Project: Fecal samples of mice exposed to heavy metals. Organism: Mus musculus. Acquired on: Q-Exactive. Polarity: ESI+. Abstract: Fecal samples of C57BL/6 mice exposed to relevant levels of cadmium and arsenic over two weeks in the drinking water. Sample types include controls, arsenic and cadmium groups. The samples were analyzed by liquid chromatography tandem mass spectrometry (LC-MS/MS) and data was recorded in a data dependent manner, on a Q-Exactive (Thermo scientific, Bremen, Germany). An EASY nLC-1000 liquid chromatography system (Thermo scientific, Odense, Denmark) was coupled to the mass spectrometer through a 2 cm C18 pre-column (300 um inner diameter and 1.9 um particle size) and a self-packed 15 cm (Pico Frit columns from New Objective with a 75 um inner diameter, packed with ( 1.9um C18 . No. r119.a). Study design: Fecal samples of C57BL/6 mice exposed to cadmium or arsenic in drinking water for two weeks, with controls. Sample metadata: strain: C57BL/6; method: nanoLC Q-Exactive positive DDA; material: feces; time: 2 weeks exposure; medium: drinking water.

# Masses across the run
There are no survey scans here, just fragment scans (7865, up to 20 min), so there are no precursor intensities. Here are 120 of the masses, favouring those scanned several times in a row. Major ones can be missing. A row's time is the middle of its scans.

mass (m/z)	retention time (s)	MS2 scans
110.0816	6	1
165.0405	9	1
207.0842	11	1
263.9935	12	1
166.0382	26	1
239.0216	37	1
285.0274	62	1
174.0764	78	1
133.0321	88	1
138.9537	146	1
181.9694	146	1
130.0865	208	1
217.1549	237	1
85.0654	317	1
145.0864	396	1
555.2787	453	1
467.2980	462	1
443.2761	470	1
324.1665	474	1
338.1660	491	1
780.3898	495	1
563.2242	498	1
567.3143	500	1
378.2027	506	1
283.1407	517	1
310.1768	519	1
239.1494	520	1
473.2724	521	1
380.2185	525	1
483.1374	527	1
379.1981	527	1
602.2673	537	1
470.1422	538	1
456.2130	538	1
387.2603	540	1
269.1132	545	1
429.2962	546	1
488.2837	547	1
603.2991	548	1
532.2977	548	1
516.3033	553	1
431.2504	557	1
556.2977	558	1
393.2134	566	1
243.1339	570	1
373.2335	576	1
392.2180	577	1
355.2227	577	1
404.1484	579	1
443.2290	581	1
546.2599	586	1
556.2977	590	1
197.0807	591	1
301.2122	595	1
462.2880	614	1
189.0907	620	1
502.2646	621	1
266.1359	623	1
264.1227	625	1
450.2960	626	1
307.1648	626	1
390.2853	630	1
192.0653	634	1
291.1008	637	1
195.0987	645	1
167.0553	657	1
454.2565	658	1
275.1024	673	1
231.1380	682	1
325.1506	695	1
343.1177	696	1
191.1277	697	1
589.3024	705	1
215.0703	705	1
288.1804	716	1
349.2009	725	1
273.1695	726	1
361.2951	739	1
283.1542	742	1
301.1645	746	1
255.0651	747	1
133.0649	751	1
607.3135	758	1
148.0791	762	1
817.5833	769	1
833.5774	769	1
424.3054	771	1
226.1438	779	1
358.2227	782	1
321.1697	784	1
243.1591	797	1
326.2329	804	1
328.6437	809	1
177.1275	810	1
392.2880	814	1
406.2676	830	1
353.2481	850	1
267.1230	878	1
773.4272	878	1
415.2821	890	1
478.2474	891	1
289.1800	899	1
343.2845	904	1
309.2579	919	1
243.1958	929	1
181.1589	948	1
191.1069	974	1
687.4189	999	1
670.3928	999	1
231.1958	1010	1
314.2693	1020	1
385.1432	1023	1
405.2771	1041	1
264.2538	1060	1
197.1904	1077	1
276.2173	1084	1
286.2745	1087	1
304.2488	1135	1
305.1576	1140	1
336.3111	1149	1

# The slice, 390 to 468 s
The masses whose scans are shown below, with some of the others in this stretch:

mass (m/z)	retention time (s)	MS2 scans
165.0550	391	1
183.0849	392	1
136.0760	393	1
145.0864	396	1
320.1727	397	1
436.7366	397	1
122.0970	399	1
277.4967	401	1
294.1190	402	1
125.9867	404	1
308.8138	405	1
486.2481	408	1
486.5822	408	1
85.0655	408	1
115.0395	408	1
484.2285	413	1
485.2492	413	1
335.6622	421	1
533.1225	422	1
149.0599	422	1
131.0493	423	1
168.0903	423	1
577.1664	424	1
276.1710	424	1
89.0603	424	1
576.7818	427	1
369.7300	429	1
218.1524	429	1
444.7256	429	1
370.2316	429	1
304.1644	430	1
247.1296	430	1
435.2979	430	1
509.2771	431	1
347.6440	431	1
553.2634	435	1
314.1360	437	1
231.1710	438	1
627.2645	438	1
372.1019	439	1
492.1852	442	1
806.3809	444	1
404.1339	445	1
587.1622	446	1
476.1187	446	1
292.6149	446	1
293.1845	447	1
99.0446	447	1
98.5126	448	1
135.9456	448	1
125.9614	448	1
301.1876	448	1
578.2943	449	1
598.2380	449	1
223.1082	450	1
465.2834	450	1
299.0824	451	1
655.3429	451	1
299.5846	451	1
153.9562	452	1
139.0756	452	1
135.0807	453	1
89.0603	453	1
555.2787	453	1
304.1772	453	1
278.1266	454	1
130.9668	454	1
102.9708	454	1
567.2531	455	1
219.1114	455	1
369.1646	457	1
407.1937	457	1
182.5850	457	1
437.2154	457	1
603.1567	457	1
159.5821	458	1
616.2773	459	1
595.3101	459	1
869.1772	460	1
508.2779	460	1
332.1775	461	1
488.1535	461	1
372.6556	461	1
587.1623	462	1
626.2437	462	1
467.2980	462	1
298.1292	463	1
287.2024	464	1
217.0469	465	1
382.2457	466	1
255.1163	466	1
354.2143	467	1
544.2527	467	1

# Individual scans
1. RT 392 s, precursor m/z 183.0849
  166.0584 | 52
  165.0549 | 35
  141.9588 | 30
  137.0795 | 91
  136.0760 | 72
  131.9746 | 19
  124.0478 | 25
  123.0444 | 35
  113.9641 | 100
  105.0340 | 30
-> The ion is C9H12NO3+. What was isolated is the M+1 isotope of that ion.

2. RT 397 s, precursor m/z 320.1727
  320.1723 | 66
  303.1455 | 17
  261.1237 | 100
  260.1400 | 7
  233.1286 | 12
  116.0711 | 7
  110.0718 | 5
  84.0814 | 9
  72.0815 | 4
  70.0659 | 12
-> Tentatively N=C(N)NCCCC1NC(=O)C(Cc2ccc(O)cc2)NC1=O or a related isomer (C15H21N5O3, [M+H]+).
Annotated peaks:
- 70.0659 C4H8N+
- 72.0815 C4H10N+
- 84.0814 C5H10N+
- 110.0718 C5H8N3+
- 116.0711 C5H10NO2+
- 233.1286 C13H17N2O2+ (loss of C2H5N3O)
- 260.1400 C14H18N3O2+ (loss of CH4N2O)
- 261.1237 C14H17N2O3+ (loss of CH5N3)
- 303.1455 C15H19N4O3+ (loss of NH3)
- 320.1723 precursor

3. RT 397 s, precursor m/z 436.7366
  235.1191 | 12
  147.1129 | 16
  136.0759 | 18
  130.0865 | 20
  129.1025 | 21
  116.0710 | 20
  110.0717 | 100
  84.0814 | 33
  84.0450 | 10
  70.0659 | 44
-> Fragments with one fitting formula: 147.1129 C6H15N2O2+, 116.0710 C5H10NO2+, 110.0717 C5H8N3+, 84.0814 C5H10N+, 84.0450 C4H6NO+, 70.0659 C4H8N+.

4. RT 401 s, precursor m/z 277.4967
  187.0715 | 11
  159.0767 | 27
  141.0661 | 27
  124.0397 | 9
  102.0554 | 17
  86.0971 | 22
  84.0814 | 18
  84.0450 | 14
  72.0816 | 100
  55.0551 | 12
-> Fragments with one fitting formula: 72.0816 C4H10N+, 55.0551 C4H7+.

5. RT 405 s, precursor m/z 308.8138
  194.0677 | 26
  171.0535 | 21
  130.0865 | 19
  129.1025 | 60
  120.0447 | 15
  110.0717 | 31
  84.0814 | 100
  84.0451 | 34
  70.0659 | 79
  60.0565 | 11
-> Fragments with one fitting formula: 84.0814 C5H10N+, 84.0451 C4H6NO+, 70.0659 C4H8N+.

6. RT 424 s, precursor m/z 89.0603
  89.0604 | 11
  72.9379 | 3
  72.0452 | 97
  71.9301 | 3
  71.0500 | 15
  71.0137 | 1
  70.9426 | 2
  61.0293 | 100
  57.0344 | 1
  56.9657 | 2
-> Likely formula C4H8O2 ([M+H]+, ion C4H9O2+).
Chance of each structure for C4H8O2 [M+H]+:
- Ethyl acetate, CCOC(C)=O 0.12
- 4-Hydroxy-2-butanone, CC(=O)CCO 0.06
- Acetoin, CC(=O)C(C)O 0.04
- other 0.78
Annotated peaks:
- 61.0293 C2H5O2+ (loss of C2H4)
- 71.0500 C4H7O+ (loss of H2O)
- 89.0604 precursor

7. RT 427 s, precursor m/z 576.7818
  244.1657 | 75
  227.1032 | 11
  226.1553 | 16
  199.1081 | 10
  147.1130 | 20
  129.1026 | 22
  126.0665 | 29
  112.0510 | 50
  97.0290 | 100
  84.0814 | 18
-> Fragments with one fitting formula: 147.1130 C6H15N2O2+, 126.0665 C5H8N3O+, 112.0510 C4H6N3O+, 97.0290 C5H5O2+, 84.0814 C5H10N+.

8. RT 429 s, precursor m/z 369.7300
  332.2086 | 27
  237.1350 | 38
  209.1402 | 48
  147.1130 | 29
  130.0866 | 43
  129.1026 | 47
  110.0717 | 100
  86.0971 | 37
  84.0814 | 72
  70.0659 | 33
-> Fragments with one fitting formula: 147.1130 C6H15N2O2+, 110.0717 C5H8N3+, 86.0971 C5H12N+, 84.0814 C5H10N+, 70.0659 C4H8N+.

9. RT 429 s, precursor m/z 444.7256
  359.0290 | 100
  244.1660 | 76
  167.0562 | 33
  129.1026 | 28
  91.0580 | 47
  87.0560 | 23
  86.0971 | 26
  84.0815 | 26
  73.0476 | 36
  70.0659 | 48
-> Fragments with one fitting formula: 87.0560 C3H7N2O+, 86.0971 C5H12N+, 84.0815 C5H10N+, 70.0659 C4H8N+.

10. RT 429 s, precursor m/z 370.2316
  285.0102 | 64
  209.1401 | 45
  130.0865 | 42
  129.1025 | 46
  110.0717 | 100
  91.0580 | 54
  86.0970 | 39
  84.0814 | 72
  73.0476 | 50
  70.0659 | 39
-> Likely siloxane background ion.

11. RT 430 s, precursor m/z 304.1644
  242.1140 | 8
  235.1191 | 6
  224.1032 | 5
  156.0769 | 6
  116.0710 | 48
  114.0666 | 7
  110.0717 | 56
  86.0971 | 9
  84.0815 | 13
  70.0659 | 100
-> Fragments with one fitting formula: 156.0769 C6H10N3O2+, 116.0710 C5H10NO2+, 114.0666 C4H8N3O+, 110.0717 C5H8N3+, 86.0971 C5H12N+, 84.0815 C5H10N+, 70.0659 C4H8N+.

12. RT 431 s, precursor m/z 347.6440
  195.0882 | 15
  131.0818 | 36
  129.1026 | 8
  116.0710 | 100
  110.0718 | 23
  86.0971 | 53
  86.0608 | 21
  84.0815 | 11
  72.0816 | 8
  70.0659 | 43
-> Fragments with one fitting formula: 131.0818 C5H11N2O2+, 116.0710 C5H10NO2+, 86.0971 C5H12N+, 86.0608 C4H8NO+, 84.0815 C5H10N+, 72.0816 C4H10N+, 70.0659 C4H8N+.

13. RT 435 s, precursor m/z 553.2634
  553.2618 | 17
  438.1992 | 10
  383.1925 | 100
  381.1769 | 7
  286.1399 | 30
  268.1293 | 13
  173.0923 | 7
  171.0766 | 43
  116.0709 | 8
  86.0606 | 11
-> Likely formula C24H36N6O9 ([M+H]+, ion C24H37N6O9+).
Chance of each structure for C24H36N6O9 [M+H]+:
- O=C(NCC(=O)N1CCCC1C(=O)N1CC(O)CC1C(=O)NCC(=O)N1CCCC1C(=O)O)C1CC(O)CN1 (in silico) 0.13
- other 0.87
Annotated peaks:
- 86.0606 C4H8NO+
- 116.0709 C5H10NO2+
- 171.0766 C7H11N2O3+
- 173.0923 C7H13N2O3+
- 268.1293 C12H18N3O4+
- 286.1399 C12H20N3O5+
- 381.1769 C17H25N4O6+ (loss of C7H12N2O3)
- 383.1925 C17H27N4O6+ (loss of C7H10N2O3)
- 438.1992 C19H28N5O7+ (loss of C5H9NO2)
- 553.2618 precursor

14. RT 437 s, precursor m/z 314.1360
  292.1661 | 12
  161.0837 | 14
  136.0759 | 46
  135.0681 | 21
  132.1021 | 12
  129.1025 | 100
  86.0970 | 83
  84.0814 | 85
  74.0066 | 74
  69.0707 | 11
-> Ranked ion formulas (unconfirmed): C14H24N3OS2+, score 0.16. Fragments with one fitting formula: 86.0970 C5H12N+, 84.0814 C5H10N+, 69.0707 C5H9+.

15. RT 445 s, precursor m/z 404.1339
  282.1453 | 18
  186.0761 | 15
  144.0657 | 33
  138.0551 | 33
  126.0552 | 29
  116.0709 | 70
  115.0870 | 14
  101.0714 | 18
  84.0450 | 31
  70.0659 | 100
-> Ranked ion formulas (unconfirmed): C14H23N5O7P+, score 0.15. Fragments with one fitting formula: 144.0657 C6H10NO3+, 116.0709 C5H10NO2+, 115.0870 C5H11N2O+, 101.0714 C4H9N2O+, 84.0450 C4H6NO+, 70.0659 C4H8N+.

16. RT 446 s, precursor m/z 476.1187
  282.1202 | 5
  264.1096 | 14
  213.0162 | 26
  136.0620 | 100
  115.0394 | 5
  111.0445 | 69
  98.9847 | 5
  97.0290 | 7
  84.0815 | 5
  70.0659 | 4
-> Fragments with one fitting formula: 115.0394 C5H7O3+, 97.0290 C5H5O2+.

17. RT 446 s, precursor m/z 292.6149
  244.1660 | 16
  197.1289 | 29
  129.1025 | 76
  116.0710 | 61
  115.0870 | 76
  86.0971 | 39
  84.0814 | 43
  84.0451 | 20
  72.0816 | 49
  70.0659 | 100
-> Fragments with one fitting formula: 86.0971 C5H12N+, 84.0814 C5H10N+, 84.0451 C4H6NO+, 72.0816 C4H10N+, 70.0659 C4H8N+.

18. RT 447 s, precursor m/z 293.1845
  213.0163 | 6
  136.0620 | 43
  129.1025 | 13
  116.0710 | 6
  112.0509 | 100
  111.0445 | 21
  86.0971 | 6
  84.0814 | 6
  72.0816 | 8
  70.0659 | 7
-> Fragments with one fitting formula: 116.0710 C5H10NO2+, 111.0445 C6H7O2+, 86.0971 C5H12N+, 84.0814 C5H10N+, 72.0816 C4H10N+, 70.0659 C4H8N+.

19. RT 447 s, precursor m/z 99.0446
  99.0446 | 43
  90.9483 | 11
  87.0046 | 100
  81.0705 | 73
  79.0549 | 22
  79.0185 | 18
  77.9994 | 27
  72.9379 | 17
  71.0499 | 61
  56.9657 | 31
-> Tentative composition C5H7O2+. Much of the strong signal is not assigned to this ion.

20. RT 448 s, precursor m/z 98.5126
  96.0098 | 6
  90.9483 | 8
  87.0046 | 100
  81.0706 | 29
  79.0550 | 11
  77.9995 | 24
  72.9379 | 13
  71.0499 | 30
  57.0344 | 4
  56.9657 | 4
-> No confident match or formula.

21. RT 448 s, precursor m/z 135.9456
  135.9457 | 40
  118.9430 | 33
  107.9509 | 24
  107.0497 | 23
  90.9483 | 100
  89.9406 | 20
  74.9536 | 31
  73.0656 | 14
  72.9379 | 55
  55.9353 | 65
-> Likely inorganic or metal-containing ion.

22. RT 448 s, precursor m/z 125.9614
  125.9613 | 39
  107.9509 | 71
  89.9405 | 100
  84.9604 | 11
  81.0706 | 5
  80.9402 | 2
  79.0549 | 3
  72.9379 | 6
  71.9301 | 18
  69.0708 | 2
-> Likely inorganic or metal-containing ion.

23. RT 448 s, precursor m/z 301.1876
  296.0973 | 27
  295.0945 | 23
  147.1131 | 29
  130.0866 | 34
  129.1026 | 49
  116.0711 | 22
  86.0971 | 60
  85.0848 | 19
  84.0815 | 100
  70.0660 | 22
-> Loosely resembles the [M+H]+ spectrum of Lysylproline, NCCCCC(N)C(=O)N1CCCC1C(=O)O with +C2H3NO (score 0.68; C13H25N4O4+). Ranked ion formulas (unconfirmed): C13H25N4O4+, score 0.83. If right, neutral C13H24N4O4, [M+H]+. If C13H25N4O4+: fragments: 147.1131 C6H15N2O2+, 130.0866 C6H12NO2+, 129.1026 C6H13N2O+, 116.0711 C5H10NO2+, 86.0971 C5H12N+, 84.0815 C5H10N+, 70.0660 C4H8N+.

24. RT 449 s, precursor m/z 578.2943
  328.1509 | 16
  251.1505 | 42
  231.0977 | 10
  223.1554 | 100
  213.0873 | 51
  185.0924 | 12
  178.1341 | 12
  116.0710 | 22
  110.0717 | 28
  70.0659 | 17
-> Likely formula C26H39N7O8 ([M+H]+, ion C26H40N7O8+). Likely class: Polypeptides.
Annotated peaks:
- 70.0659 C4H8N+
- 110.0717 C5H8N3+
- 116.0710 C5H10NO2+
- 178.1341 C10H16N3+
- 185.0924 C8H13N2O3+
- 213.0873 C9H13N2O4+
- 231.0977 C9H15N2O5+
- 328.1509 C14H22N3O6+

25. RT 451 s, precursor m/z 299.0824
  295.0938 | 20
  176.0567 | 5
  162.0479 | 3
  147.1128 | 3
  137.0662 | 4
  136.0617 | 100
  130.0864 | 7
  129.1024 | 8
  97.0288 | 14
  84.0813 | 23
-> Tentatively 5'-Methylthioinosine, CSCC1OC(n2cnc3c(=O)[nH]cnc32)C(O)C1O or a related isomer (C11H14N4O4S, [M+H]+). This spectrum alone may not be enough to confirm it.
Chance of each structure for C11H14N4O4S [M+H]+:
- 5'-Methylthioinosine, CSCC1OC(n2cnc3c(=O)[nH]cnc32)C(O)C1O 0.43
- CSC1OC(Cn2cnc3c(=O)[nH]cnc32)C(O)C1O 0.04
- other 0.53
Annotated peaks:
- 84.0813 C5H10N+
- 97.0288 C5H5O2+
- 130.0864 C6H12NO2+ (loss of C5H3N3O2S)
- 136.0617 C4H10NO4+ (loss of C7H5N3S)

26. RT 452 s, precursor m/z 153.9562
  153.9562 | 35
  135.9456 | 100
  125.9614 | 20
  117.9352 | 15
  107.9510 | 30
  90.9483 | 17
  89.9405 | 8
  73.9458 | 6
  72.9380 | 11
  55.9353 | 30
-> Likely inorganic or metal-containing ion.

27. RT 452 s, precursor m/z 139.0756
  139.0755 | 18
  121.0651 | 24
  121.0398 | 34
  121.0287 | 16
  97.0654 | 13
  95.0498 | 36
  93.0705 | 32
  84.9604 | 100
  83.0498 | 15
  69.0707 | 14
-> Likely formula C8H10O2 ([M+H]+, ion C8H11O2+).

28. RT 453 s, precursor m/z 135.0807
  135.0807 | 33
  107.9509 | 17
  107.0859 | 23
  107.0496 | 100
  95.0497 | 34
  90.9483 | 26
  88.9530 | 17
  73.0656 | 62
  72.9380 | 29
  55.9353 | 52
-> The ion is C9H11O+.

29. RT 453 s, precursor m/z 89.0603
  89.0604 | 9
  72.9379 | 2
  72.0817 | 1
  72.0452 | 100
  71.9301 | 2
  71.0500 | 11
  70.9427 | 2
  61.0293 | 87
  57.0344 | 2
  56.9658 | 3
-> Likely formula C4H8O2 ([M+H]+, ion C4H9O2+).

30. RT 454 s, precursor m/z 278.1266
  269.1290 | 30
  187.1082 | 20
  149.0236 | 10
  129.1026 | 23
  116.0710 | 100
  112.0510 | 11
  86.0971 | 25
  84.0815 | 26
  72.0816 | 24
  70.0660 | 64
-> Tentative composition C12H16N5O3+. This scan alone may not settle the call.
Chance of each structure for C12H15N5O3 [M+H]+:
- Queuine, Nc1nc2[nH]cc(CNC3C=CC(O)C3O)c2c(=O)[nH]1 0.38
- other 0.62
Annotated peaks:
- 70.0660 C4H8N+
- 72.0816 C4H10N+
- 84.0815 C5H10N+ (loss of C7H6N4O3)
- 86.0971 C5H12N+ (loss of C7H4N4O3)
- 112.0510 C4H6N3O+ (loss of C8H10N2O2)
- 116.0710 C5H10NO2+ (loss of C7H6N4O)
- 129.1026 C6H13N2O+ (loss of C6H3N3O2)
- 149.0236 C8H5O3+ (loss of C4H11N5)

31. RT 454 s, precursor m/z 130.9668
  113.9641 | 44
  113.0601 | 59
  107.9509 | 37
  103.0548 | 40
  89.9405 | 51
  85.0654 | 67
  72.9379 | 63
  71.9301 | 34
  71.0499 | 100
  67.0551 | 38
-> Unassigned.

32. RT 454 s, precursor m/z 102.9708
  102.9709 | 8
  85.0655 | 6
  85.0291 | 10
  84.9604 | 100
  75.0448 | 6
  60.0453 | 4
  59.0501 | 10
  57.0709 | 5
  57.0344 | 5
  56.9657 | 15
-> Precursor loses H2O to 84.9604, CH2O2 to 56.9657.

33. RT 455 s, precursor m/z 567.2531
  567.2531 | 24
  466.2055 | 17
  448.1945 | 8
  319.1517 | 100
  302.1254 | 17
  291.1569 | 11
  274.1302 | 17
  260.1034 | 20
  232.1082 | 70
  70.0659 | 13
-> Fragments with one fitting formula: 70.0659 C4H8N+.

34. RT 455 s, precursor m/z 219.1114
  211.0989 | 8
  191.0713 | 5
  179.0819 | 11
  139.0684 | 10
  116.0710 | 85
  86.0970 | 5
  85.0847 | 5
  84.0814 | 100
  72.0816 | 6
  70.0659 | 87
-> Fragments with one fitting formula: 116.0710 C5H10NO2+, 84.0814 C5H10N+, 72.0816 C4H10N+, 70.0659 C4H8N+.

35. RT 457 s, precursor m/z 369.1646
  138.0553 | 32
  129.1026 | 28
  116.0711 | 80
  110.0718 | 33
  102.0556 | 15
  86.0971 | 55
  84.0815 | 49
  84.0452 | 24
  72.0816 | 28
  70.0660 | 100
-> Fragments with one fitting formula: 116.0711 C5H10NO2+, 102.0556 C4H8NO2+, 86.0971 C5H12N+, 84.0815 C5H10N+, 84.0452 C4H6NO+, 72.0816 C4H10N+, 70.0660 C4H8N+.

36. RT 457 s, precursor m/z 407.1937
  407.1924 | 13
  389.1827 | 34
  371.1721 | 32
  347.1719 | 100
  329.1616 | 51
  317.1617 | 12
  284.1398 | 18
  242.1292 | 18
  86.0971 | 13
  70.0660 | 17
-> Tentative composition C19H27N4O6+.
Annotated peaks:
- 70.0660 C4H8N+
- 86.0971 C5H12N+
- 242.1292 C14H16N3O+ (loss of C5H11NO5)
- 284.1398 C16H18N3O2+ (loss of C3H9NO4)
- 317.1617 C16H21N4O3+ (loss of C3H6O3)
- 329.1616 C17H21N4O3+ (loss of C2H6O3)
- 347.1719 C17H23N4O4+ (loss of C2H4O2)
- 371.1721 C19H23N4O4+ (loss of 2 H2O)
- 389.1827 C19H25N4O5+ (loss of H2O)
- 407.1924 precursor

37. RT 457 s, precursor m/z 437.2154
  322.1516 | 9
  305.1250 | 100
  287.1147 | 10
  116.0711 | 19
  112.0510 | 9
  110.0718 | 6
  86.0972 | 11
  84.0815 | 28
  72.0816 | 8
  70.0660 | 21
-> Fragments with one fitting formula: 116.0711 C5H10NO2+, 86.0972 C5H12N+, 84.0815 C5H10N+, 72.0816 C4H10N+, 70.0660 C4H8N+.

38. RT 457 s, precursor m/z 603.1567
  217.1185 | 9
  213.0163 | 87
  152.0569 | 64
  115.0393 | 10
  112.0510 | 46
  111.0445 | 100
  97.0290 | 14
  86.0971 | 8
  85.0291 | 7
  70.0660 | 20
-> Fragments with one fitting formula: 115.0393 C5H7O3+, 112.0510 C4H6N3O+, 111.0445 C6H7O2+, 97.0290 C5H5O2+, 86.0971 C5H12N+, 85.0291 C4H5O2+, 70.0660 C4H8N+.

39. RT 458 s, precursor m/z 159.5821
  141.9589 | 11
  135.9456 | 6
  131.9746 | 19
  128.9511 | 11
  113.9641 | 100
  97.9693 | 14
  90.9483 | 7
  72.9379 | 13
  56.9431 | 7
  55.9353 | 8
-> Likely inorganic or metal-containing ion.

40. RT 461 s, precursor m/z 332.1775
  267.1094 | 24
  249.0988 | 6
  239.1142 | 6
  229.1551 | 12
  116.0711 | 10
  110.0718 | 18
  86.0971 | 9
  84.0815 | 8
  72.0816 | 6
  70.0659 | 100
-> Fragments with one fitting formula: 116.0711 C5H10NO2+, 86.0971 C5H12N+, 84.0815 C5H10N+, 72.0816 C4H10N+, 70.0659 C4H8N+.

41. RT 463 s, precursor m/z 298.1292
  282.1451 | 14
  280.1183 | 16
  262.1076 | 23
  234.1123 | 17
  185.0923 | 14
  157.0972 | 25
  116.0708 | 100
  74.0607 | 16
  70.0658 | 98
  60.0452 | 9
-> Likely formula C14H19NO6 ([M+H]+, ion C14H20NO6+).
Annotated peaks:
- 60.0452 C2H6NO+
- 70.0658 C4H8N+
- 74.0607 C3H8NO+
- 116.0708 C5H10NO2+ (loss of C9H10O4)
- 234.1123 C13H16NO3+ (loss of CH2O2 + H2O)
- 262.1076 C14H16NO4+ (loss of 2 H2O)
- 280.1183 C14H18NO5+ (loss of H2O)

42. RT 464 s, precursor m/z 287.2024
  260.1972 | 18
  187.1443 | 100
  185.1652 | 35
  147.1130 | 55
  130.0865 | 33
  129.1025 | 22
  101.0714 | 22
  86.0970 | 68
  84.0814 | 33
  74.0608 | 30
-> Fragments with one fitting formula: 86.0970 C5H12N+, 84.0814 C5H10N+, 74.0608 C3H8NO+.

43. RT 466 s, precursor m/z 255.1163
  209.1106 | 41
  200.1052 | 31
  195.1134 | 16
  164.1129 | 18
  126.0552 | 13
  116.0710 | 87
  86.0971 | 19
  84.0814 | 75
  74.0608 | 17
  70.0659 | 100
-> Likely formula C12H18N2O2S ([M+H]+, ion C12H19N2O2S+).
Annotated peaks:
- 70.0659 C4H8N+ (loss of C8H11NO2S)
- 74.0608 C3H8NO+ (loss of C9H11NOS)
- 84.0814 C5H10N+ (loss of C7H9NO2S)
- 86.0971 C5H12N+ (loss of C7H7NO2S)
- 116.0710 C5H10NO2+ (loss of C7H9NS)
- 126.0552 C6H8NO2+ (loss of C6H11NS)
- 195.1134 C10H15N2O2+ (loss of C2H4S)
- 209.1106 C11H17N2S+ (loss of CH2O2)

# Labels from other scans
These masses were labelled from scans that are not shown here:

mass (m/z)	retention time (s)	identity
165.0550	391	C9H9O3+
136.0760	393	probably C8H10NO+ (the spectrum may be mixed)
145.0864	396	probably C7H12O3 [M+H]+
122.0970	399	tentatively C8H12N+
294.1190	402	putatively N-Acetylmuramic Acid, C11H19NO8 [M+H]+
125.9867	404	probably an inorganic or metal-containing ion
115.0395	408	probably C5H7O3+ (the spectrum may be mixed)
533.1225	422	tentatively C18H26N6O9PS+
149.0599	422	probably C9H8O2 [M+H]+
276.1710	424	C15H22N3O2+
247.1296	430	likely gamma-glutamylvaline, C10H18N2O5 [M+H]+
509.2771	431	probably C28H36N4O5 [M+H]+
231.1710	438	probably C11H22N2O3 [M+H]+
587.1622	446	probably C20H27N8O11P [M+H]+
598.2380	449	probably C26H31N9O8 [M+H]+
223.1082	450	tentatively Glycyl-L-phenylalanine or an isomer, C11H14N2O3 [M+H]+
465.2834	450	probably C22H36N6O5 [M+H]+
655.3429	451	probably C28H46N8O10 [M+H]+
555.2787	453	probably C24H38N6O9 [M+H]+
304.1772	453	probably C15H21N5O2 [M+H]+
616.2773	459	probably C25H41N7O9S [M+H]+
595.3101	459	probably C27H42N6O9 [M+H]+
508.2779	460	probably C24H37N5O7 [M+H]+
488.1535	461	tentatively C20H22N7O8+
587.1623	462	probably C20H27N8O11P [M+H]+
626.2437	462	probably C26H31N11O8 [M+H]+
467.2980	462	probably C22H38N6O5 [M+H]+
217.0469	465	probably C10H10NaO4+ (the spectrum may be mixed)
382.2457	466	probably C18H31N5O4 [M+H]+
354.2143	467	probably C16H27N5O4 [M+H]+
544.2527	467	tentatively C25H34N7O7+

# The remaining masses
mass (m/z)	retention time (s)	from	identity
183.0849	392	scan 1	perhaps an isotope peak of C9H12NO3+
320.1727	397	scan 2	tentatively N=C(N)NCCCC1NC(=O)C(Cc2ccc(O)cc2)NC1=O or an isomer, C15H21N5O3 [M+H]+
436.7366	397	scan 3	unknown
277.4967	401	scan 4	unknown
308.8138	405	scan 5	unknown
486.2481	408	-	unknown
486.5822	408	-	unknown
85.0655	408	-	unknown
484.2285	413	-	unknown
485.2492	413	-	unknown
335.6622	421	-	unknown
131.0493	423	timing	probably [M+H-H2O]+ of the molecule that gives 149.0599 (C9H8O2)
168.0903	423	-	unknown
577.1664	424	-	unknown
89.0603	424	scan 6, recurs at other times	probably C4H8O2 [M+H]+ (perhaps background, or a peak's tail)
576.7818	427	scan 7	unknown
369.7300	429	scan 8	unknown
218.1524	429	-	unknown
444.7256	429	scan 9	unknown
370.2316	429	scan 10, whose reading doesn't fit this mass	unknown
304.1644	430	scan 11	unknown
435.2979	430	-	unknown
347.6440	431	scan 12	unknown
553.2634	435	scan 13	probably C24H36N6O9 [M+H]+
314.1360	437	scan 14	unknown
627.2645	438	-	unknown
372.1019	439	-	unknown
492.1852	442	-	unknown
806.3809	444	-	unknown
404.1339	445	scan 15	unknown
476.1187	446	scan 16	unknown
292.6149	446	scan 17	unknown
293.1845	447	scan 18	unknown
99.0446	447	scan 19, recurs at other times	tentatively C5H7O2+ (the spectrum may be mixed) (perhaps background, or a peak's tail)
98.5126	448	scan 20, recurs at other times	unknown (perhaps background, or a peak's tail)
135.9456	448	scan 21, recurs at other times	probably an inorganic or metal-containing ion (perhaps background, or a peak's tail)
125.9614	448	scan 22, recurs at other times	probably an inorganic or metal-containing ion (perhaps background, or a peak's tail)
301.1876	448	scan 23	unknown
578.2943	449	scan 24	probably C26H39N7O8 [M+H]+
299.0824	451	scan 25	tentatively 5'-Methylthioinosine or an isomer, C11H14N4O4S [M+H]+
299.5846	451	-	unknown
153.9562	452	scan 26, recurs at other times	probably an inorganic or metal-containing ion (perhaps background, or a peak's tail)
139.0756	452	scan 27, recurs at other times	probably C8H10O2 [M+H]+ (perhaps background, or a peak's tail)
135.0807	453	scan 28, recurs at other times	probably C9H11O+ (perhaps background, or a peak's tail)
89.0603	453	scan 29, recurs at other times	probably C4H8O2 [M+H]+ (perhaps background, or a peak's tail)
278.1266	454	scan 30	tentatively C12H16N5O3+
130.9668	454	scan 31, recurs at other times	unknown (perhaps background, or a peak's tail)
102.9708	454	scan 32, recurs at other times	unknown (perhaps background, or a peak's tail)
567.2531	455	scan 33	unknown
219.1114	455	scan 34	unknown
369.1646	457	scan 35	unknown
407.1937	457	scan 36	tentatively C19H27N4O6+
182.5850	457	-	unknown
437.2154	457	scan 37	unknown
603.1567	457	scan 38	unknown
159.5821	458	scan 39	probably an inorganic or metal-containing ion
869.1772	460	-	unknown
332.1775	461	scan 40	unknown
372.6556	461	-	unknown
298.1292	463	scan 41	probably C14H19NO6 [M+H]+
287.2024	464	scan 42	unknown
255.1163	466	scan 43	probably C12H18N2O2S [M+H]+

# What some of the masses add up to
- At 422 s, 2 masses probably come from one molecule, C9H8O2: 149.0599 [M+H]+ and 131.0493 [M+H-H2O]+.